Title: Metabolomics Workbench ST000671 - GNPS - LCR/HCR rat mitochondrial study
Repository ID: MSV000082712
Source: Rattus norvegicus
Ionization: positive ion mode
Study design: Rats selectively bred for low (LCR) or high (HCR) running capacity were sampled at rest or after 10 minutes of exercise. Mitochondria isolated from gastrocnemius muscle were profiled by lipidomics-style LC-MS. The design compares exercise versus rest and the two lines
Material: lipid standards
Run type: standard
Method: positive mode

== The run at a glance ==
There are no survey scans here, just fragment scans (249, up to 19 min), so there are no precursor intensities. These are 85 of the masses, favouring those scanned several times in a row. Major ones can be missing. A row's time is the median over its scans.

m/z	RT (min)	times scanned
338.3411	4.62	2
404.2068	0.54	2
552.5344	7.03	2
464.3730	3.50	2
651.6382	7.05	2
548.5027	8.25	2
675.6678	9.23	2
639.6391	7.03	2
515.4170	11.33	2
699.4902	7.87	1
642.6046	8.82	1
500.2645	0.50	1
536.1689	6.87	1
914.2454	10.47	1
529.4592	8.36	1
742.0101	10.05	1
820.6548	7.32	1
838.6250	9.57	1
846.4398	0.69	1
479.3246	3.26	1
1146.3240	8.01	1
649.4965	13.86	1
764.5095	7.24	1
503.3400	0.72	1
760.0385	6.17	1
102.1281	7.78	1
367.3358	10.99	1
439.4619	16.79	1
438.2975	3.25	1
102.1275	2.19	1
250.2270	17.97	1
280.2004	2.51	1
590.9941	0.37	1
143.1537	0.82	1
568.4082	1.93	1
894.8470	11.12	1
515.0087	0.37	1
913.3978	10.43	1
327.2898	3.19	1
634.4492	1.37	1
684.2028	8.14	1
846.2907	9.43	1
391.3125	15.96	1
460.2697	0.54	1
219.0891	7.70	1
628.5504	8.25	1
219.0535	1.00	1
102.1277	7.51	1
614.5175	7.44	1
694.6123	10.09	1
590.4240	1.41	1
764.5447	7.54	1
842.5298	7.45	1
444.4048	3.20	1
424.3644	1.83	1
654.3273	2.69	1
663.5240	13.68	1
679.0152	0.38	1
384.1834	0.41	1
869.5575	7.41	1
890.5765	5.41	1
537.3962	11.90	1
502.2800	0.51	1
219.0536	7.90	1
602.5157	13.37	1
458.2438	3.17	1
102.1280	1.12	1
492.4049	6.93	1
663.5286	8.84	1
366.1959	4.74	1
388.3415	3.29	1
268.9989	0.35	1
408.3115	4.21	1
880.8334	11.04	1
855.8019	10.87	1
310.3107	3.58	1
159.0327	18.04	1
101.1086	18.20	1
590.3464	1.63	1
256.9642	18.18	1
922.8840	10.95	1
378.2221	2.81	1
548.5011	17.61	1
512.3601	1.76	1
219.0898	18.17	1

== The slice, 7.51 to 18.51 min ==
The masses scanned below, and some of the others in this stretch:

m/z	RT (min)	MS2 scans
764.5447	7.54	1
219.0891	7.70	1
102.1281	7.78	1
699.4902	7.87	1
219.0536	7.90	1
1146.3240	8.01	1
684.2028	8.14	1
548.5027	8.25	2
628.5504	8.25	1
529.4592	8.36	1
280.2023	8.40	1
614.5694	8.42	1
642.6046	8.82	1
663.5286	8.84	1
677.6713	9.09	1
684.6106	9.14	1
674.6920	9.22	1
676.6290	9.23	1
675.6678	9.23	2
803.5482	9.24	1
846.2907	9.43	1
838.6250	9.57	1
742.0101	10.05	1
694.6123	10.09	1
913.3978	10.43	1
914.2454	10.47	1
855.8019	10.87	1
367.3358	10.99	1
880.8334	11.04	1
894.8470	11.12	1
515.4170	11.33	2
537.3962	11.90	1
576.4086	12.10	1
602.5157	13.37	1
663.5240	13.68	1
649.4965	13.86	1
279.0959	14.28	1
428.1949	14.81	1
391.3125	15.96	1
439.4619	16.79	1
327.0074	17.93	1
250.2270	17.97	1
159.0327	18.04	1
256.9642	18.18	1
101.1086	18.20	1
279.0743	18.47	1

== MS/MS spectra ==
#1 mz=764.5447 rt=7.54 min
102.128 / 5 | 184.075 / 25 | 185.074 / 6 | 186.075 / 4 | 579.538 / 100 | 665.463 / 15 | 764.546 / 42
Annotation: [M+H]+ of PS 34:0, C40H78NO10P (rule-based lipid annotation). Only the total of carbons and double bonds is known.
Peak assignments: 102.128: C6H16N+; 579.538: C37H71O4+ loss of C3H8NO6P; 764.546: C40H79NO10P+ (precursor)

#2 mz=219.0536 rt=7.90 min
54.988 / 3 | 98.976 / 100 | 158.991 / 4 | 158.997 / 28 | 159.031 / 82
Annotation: Reads as metal adduct ion. (p = 0.60)

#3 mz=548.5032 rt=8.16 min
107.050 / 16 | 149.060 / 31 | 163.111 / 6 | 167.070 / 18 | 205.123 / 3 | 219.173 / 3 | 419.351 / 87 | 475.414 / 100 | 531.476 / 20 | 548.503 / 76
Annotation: The ion is C35H66NO3+. (p = 1.00).
Peak assignments: 107.050: C7H7O+; 149.060: C9H9O2+; 163.111: C11H15O+; 167.070: C9H11O3+; 419.351: C27H47O3+ loss of C8H19N; 475.414: C31H55O3+ loss of C4H11N; 531.476: C35H63O3+ loss of NH3; 548.503: C35H66NO3+ (precursor)

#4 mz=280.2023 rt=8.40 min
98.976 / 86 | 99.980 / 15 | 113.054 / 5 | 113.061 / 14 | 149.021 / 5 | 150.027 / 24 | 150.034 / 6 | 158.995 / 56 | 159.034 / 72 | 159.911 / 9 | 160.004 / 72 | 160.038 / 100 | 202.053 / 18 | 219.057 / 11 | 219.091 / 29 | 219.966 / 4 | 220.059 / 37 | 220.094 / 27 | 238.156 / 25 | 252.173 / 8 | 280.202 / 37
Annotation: Mass differences fit C3H6 to 238.156. By mass alone: 113.061 C6H9O2+. No confident formula. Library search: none.

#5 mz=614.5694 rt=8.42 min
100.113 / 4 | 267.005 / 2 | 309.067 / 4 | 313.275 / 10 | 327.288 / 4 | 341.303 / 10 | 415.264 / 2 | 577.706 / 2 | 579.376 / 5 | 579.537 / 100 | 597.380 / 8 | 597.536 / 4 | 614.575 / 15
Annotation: Tentative composition C37H76NO5+.
Peak assignments: 313.275: C19H37O3+; 327.288: C20H39O3+; 579.537: C37H71O4+ loss of H2O + NH3; 614.575: C37H76NO5+ (precursor)

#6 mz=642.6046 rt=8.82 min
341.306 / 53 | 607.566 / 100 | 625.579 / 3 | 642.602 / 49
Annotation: Tentative composition C39H80NO5+.
Peak assignments: 341.306: C21H41O3+; 607.566: C39H75O4+ loss of H2O + NH3; 642.602: C39H80NO5+ (precursor)

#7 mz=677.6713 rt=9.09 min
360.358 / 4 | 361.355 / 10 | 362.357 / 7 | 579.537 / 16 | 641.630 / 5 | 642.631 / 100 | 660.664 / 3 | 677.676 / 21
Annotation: Reads as inorganic or metal-containing ion. (p = 0.80)

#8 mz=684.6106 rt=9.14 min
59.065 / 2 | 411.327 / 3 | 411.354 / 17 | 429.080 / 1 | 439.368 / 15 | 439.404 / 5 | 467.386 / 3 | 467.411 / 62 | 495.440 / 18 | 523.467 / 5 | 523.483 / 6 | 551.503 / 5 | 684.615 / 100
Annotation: The ion is C41H82NO6+. (p = 0.97).
Peak assignments: 467.411: C29H55O4+; 495.440: C31H59O4+ loss of C10H23NO2; 551.503: C35H67O4+ loss of C6H15NO2; 684.615: C41H82NO6+ (precursor)

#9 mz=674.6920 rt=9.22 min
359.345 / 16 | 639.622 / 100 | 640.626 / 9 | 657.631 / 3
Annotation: Reads as inorganic or metal-containing ion. (p = 0.80)

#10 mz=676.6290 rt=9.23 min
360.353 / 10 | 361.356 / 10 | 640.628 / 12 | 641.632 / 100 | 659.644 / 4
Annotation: Reads as inorganic or metal-containing ion. (p = 0.80)

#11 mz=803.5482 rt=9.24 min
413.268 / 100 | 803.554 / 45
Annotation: The ion is C48H76NaO8+. (p = 0.97)

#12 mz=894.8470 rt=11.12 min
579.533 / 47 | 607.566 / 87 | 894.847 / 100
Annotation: C56H112NO6+; most likely C56H108O6 as [M+NH4]+. No structure assigned. (p = 0.99).
Peak assignments: 579.533: C37H71O4+; 607.566: C39H75O4+; 894.847: C56H112NO6+ (precursor)

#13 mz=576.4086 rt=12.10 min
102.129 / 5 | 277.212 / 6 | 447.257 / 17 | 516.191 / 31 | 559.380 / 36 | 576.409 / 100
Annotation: Tentative composition C30H58NO9+. This spectrum alone may not be enough to confirm it.

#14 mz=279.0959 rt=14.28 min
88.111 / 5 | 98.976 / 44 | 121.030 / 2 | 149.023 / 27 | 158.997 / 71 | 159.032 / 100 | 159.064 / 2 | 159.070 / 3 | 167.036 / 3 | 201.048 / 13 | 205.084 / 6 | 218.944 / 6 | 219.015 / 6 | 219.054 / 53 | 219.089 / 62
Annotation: Reads as metal adduct ion. (p = 0.62)

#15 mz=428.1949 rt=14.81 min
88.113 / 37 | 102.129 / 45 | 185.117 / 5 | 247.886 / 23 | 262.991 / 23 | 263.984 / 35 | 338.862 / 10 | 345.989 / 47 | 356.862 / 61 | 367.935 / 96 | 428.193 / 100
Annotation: By mass alone: 102.129 C6H16N+, 88.113 C5H14N+. No confident formula. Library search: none.

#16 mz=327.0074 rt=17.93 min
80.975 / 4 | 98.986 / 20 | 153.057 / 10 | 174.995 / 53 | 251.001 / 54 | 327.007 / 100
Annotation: The ion is C9H19Cl3O4P+.

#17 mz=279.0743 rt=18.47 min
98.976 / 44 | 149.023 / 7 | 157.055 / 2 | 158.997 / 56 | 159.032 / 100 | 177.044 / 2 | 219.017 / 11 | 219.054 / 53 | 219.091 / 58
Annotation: Reads as metal adduct ion. (p = 0.50)

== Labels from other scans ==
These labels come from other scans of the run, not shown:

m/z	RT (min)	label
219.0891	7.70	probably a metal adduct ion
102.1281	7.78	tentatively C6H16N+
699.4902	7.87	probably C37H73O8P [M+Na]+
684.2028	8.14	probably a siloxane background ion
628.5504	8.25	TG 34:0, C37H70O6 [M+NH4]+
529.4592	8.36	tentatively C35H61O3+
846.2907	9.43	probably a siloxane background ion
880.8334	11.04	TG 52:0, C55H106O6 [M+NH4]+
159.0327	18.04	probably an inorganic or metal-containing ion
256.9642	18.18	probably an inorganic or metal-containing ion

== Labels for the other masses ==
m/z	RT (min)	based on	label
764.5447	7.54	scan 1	PS 34:0, C40H78NO10P [M+H]+
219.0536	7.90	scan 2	probably a metal adduct ion
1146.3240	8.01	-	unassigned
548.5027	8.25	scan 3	C35H66NO3+
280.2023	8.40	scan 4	unassigned
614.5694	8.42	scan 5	tentatively C37H76NO5+
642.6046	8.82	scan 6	tentatively C39H80NO5+
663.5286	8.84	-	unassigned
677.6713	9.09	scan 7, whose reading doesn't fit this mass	unassigned
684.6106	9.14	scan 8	C41H82NO6+
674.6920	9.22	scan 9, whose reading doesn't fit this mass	unassigned
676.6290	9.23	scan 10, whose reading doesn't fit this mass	unassigned
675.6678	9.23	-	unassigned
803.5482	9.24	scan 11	C48H76NaO8+
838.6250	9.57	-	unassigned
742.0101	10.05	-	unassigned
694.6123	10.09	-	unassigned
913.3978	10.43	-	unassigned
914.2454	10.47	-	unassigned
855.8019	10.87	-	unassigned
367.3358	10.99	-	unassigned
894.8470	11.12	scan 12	probably C56H108O6 [M+NH4]+
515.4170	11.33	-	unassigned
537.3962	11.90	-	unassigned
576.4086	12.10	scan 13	tentatively C30H58NO9+
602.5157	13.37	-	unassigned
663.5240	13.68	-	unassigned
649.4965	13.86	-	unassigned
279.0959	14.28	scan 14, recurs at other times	probably a metal adduct ion (perhaps background, or a peak's tail)
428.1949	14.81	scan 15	unassigned
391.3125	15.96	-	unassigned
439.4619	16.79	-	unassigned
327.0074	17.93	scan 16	probably C9H19Cl3O4P+
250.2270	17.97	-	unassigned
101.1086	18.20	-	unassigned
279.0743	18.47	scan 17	probably a metal adduct ion